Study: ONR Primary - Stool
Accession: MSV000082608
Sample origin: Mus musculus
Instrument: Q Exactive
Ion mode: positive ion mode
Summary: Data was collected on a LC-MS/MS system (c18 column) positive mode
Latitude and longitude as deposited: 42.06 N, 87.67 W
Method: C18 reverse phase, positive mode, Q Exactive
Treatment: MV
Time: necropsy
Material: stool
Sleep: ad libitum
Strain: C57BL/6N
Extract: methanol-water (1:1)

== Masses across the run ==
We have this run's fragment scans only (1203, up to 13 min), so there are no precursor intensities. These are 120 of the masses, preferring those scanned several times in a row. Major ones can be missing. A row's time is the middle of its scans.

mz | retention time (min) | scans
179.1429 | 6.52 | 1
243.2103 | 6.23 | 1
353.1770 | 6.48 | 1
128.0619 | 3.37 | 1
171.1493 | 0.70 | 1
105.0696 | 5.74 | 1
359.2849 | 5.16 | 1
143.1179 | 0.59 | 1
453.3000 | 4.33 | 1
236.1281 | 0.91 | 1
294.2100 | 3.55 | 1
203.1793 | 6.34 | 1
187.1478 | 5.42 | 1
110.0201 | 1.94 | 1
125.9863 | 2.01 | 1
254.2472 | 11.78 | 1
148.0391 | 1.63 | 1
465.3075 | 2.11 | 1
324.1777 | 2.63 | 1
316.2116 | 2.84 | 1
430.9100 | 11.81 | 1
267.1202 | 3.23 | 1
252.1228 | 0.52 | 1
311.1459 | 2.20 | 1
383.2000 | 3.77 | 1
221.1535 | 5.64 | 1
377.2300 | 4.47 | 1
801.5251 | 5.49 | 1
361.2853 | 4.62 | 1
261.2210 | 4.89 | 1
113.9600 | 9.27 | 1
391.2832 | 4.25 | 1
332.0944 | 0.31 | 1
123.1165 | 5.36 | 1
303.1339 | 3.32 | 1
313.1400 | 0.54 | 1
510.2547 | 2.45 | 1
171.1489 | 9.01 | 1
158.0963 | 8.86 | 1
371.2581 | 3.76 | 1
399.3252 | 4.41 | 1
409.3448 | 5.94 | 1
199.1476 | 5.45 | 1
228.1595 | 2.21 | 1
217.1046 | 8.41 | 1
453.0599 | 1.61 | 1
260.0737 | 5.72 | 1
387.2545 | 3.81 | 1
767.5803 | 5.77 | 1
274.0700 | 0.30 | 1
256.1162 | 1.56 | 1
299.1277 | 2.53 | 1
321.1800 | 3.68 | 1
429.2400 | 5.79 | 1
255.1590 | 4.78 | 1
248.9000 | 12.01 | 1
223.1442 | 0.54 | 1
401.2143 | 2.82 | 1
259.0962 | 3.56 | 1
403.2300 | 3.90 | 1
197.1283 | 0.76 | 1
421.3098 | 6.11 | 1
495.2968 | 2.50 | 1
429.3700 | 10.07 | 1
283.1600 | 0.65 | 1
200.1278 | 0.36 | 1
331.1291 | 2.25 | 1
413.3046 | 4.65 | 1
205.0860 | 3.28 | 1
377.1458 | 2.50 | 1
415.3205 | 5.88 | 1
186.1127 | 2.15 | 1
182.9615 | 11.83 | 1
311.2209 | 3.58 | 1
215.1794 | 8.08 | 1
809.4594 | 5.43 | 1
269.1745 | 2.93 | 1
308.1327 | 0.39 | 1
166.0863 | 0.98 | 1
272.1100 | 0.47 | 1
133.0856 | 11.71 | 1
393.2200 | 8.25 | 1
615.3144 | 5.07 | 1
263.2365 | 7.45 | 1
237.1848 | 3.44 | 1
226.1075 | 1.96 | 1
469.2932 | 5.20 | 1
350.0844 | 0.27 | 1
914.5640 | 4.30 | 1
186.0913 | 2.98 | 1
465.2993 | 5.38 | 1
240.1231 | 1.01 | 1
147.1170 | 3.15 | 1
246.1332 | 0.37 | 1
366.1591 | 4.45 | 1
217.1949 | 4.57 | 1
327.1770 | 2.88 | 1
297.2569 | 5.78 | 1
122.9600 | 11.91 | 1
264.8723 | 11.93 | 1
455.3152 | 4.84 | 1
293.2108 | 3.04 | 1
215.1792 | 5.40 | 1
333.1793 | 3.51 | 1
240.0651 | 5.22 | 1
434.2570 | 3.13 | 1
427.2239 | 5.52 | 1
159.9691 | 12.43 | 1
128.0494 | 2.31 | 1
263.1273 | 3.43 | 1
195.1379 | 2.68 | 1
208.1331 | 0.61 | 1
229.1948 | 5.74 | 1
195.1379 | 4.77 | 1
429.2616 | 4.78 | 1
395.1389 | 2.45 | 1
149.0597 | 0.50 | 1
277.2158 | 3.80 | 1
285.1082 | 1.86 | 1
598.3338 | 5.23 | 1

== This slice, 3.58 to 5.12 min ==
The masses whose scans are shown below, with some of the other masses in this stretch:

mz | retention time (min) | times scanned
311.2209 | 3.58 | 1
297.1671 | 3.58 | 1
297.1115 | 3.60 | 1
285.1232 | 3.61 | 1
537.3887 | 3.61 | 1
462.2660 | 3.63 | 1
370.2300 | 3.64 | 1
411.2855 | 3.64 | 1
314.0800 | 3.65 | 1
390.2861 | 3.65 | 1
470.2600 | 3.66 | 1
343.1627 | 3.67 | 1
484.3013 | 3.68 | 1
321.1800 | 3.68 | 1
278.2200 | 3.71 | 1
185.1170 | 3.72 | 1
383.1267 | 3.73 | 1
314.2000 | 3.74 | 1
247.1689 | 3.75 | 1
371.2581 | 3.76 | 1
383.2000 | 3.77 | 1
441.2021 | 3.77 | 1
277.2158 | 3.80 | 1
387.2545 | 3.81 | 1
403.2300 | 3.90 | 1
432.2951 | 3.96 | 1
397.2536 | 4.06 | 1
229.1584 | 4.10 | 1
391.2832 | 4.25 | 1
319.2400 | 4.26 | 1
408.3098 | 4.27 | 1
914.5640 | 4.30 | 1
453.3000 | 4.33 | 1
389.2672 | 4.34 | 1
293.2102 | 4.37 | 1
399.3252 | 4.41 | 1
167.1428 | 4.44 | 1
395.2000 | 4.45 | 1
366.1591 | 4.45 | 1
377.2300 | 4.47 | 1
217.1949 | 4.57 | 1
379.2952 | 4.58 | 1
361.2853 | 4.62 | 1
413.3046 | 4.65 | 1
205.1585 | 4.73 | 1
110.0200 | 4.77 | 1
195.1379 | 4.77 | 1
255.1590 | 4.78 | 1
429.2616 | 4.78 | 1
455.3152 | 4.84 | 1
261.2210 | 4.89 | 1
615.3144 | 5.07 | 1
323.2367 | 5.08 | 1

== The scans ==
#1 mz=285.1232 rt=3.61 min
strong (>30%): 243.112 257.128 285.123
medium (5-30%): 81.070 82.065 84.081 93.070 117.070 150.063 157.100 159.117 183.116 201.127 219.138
Ion formula probably C16H17N2O3+.
Fragment ions:
  81.070 = C6H9+
  82.065 = C5H8N+
  84.081 = C5H10N+
  93.070 = C7H9+ loss of C9H8N2O3
  117.070 = C9H9+ loss of C7H8N2O3
  157.100 = C12H13+ loss of C4H4N2O3
  159.117 = C12H15+ loss of C4H2N2O3
  183.116 = C14H15+ loss of C2H2N2O3
  201.127 = C14H17O+ loss of C2N2O2
  243.112 = C14H15N2O2+ loss of C2H2O
  257.128 = C15H17N2O2+ loss of CO
  285.123 = C16H17N2O3+ precursor

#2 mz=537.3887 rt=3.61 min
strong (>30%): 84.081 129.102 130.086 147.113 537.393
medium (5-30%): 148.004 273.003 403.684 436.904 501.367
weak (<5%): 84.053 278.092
Ion C30H53N2O6+, likely [M+H]+ of C30H52N2O6; structure open.
Fragment ions:
  84.081 = C5H10N+
  129.102 = C6H13N2O+
  130.086 = C6H12NO2+
  147.113 = C6H15N2O2+
  501.367 = C30H49N2O4+ loss of 2 H2O
  537.393 = C30H53N2O6+ precursor
Candidates for C30H52N2O6 [M+H]+, with the chance of each:
  Lys-bMCA, CC(CCC(=O)NC(CCCCN)C(=O)O)C1CCC2C3C(O)C(O)C4CC(O)CCC4(C)C3CCC12C (in silico), p=0.07
  Lys-CA, CC(CCC(=O)NC(CCCCN)C(=O)O)C1CCC2C3C(O)CC4CC(O)CCC4(C)C3CC(O)C12C, p=0.05
  none of these, p=0.88

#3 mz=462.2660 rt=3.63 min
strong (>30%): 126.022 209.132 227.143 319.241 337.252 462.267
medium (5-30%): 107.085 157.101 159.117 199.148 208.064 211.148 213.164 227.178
Ion formula probably C26H40NO4S+.
Fragment ions:
  107.085 = C8H11+
  126.022 = C2H8NO3S+
  157.101 = C12H13+
  159.117 = C12H15+
  199.148 = C15H19+
  208.064 = C7H14NO4S+
  209.132 = C16H17+
  211.148 = C16H19+
  213.164 = C16H21+
  227.143 = C16H19O+
  227.178 = C17H23+
  319.241 = C24H31+
  337.252 = C24H33O+ loss of C2H7NO3S
  462.267 = C26H40NO4S+ precursor

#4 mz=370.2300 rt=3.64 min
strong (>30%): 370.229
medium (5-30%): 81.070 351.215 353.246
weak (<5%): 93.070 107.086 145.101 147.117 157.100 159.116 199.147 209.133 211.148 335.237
Fragments with one fitting formula: 159.116 C12H15+, 147.117 C11H15+, 145.101 C11H13+, 107.086 C8H11+, 93.070 C7H9+, 81.070 C6H9+.

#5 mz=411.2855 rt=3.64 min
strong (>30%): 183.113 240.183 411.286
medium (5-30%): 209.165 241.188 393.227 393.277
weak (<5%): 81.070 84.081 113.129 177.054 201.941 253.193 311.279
Ion formula probably C22H39N2O5+. A better scan would help confirm this.
Fragment ions:
  81.070 = C6H9+
  177.054 = C10H9O3+
  183.113 = C9H15N2O2+
  209.165 = C12H21N2O+
  411.286 = C22H39N2O5+ precursor

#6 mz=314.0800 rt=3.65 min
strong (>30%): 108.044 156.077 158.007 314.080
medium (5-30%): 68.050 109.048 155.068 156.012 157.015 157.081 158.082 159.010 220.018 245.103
Fragments with one fitting formula: 156.077 C6H10N3O2+, 108.044 C6H6NO+, 68.050 C4H6N+.

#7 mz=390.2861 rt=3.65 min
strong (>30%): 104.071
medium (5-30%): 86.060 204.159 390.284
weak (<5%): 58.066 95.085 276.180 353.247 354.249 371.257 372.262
Ranked ion formulas (unconfirmed): C20H40NO6+ 0.22. Fragments with one fitting formula: 104.071 C4H10NO2+, 86.060 C4H8NO+.

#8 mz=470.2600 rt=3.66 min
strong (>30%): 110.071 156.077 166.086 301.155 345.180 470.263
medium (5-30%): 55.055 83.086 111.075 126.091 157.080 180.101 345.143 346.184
Fragments with one fitting formula: 156.077 C6H10N3O2+, 126.091 C7H12NO+, 110.071 C5H8N3+, 83.086 C6H11+, 55.055 C4H7+.

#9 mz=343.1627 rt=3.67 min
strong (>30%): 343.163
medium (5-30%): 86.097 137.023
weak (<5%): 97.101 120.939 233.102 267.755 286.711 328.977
Ion formula probably C17H24N2NaO4+. A better scan would help confirm this.
Fragment ions:
  86.097 = C5H12N+
  97.101 = C7H13+
  137.023 = C7H5O3+
  233.102 = C11H16NNaO3+•
  343.163 = C17H24N2NaO4+ precursor

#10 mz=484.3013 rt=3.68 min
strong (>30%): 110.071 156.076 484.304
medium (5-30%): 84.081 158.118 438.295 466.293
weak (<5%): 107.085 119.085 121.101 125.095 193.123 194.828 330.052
Ion C24H42N3O7+, likely [M+H]+ of C24H41N3O7; structure open.
Fragment ions:
  84.081 = C5H10N+
  107.085 = C8H11+
  110.071 = C5H8N3+
  119.085 = C9H11+
  121.101 = C9H13+
  125.095 = C8H13O+
  156.076 = C6H10N3O2+
  158.118 = C8H16NO2+
  193.123 = C12H17O2+
  438.295 = C23H40N3O5+ loss of CH2O2
  484.304 = C24H42N3O7+ precursor
Candidates for C24H41N3O7 [M+H]+, with the chance of each:
  CC(CCCCCCCCCC(=O)NC(Cc1cnc[nH]1)C(=O)O)OC1OC(C)C(O)CC1O (in silico), p=0.11
  none of these, p=0.89

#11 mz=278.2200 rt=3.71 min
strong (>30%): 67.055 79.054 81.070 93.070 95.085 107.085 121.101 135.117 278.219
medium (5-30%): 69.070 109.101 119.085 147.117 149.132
Fragments with one fitting formula: 109.101 C8H13+, 95.085 C7H11+, 81.070 C6H9+, 69.070 C5H9+, 67.055 C5H7+.

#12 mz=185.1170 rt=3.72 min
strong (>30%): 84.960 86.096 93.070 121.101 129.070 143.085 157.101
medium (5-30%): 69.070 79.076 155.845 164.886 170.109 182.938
Losses from the precursor: CH2O2 + H2O to 121.101. Fragments with one fitting formula: 121.101 C9H13+, 93.070 C7H9+, 69.070 C5H9+.

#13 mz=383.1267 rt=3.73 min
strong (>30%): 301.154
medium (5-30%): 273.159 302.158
Ranked ion formulas (unconfirmed): C17H23N2O6S+ 0.35.

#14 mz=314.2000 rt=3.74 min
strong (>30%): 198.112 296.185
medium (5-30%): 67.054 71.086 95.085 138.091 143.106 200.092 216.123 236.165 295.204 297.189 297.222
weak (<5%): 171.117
Fragments with one fitting formula: 138.091 C8H12NO+, 95.085 C7H11+, 71.086 C5H11+, 67.054 C5H7+.

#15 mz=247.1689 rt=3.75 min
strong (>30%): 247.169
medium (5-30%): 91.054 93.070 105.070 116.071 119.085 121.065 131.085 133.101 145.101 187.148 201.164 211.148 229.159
Losses from the precursor: H2O to 229.159, 2 H2O to 211.148, CH2O2 to 201.164, C2H4O2 to 187.148. Fragments with one fitting formula: 145.101 C11H13+, 133.101 C10H13+, 131.085 C10H11+, 121.065 C8H9O+, 119.085 C9H11+, 105.070 C8H9+, 93.070 C7H9+, 91.054 C7H7+.

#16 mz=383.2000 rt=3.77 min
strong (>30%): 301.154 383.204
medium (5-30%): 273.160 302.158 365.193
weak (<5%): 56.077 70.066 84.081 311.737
Ranked ion formulas (unconfirmed): C19H31N2O4S+ 0.43.

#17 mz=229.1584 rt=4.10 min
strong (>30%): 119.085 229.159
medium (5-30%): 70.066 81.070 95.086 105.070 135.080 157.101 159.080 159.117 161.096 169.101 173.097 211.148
The ion is best explained as C16H21O+.
Fragment ions:
  81.070 = C6H9+ loss of C10H12O
  95.086 = C7H11+ loss of C9H10O
  105.070 = C8H9+ loss of C8H12O
  119.085 = C9H11+ loss of C7H10O
  135.080 = C9H11O+ loss of C7H10
  157.101 = C12H13+ loss of C4H8O
  159.080 = C11H11O+ loss of C5H10
  159.117 = C12H15+ loss of C4H6O
  161.096 = C11H13O+ loss of C5H8
  169.101 = C13H13+ loss of C3H8O
  173.097 = C12H13O+ loss of C4H8
  211.148 = C16H19+ loss of H2O
  229.159 = C16H21O+ precursor

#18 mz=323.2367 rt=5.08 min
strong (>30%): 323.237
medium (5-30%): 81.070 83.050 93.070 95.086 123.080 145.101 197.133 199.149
Ion formula probably C23H31O+.
Fragment ions:
  81.070 = C6H9+
  93.070 = C7H9+
  95.086 = C7H11+
  123.080 = C8H11O+
  145.101 = C11H13+ loss of C12H18O
  199.149 = C15H19+ loss of C8H12O
  323.237 = C23H31O+ precursor

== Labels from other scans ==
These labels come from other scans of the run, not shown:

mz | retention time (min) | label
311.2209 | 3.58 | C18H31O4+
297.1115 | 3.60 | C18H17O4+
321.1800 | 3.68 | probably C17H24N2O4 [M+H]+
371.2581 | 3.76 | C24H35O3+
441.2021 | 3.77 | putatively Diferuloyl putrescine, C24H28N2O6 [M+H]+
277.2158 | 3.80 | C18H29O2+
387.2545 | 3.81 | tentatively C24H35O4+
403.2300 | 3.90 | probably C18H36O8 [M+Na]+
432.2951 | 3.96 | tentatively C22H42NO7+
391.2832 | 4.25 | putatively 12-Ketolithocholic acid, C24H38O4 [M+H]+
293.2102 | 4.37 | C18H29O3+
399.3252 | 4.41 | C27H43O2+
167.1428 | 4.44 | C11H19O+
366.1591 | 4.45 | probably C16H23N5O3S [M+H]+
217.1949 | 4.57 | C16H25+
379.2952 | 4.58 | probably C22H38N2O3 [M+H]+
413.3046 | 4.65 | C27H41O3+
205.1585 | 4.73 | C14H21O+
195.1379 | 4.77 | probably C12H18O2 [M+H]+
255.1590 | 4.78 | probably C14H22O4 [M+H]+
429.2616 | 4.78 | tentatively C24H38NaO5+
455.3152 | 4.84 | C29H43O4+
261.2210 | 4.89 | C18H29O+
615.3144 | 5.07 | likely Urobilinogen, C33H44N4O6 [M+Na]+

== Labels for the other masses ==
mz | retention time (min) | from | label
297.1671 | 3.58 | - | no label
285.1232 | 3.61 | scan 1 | tentatively C16H17N2O3+
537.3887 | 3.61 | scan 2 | probably C30H52N2O6 [M+H]+
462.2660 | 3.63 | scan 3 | tentatively C26H40NO4S+
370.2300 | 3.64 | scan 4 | no label
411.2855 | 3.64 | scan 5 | tentatively C22H39N2O5+
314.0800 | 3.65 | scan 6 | no label
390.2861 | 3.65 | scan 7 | no label
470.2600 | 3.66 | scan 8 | no label
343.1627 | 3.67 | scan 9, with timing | probably [M+Na]+ of the molecule that gives 321.1800 (C17H24N2O4)
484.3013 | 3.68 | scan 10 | probably C24H41N3O7 [M+H]+
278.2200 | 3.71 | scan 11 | no label
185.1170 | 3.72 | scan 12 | no label
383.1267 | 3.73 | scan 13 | no label
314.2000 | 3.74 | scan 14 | no label
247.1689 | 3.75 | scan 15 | no label
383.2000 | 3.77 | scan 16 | no label
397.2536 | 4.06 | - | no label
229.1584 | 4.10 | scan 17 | C16H21O+
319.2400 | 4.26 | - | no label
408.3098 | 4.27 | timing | probably [M+NH4]+ of the molecule that gives 391.2832 (putatively 12-Ketolithocholic acid)
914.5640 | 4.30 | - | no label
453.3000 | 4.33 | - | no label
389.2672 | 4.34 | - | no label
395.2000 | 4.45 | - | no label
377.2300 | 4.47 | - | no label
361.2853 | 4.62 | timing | probably [M+H-H2O]+ of the molecule that gives 379.2952 (C22H38N2O3)
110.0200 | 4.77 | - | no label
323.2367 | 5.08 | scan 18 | tentatively C23H31O+

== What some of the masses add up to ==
- At 3.68 min, 2 masses probably come from one molecule, C17H24N2O4: 321.1800 [M+H]+ and 343.1627 [M+Na]+.
- At 4.25 min, 2 masses probably come from one molecule, putatively 12-Ketolithocholic acid (C24H38O4): 391.2832 [M+H]+ and 408.3098 [M+NH4]+.
- At 4.58 min, 2 masses probably come from one molecule, C22H38N2O3: 379.2952 [M+H]+ and 361.2853 [M+H-H2O]+.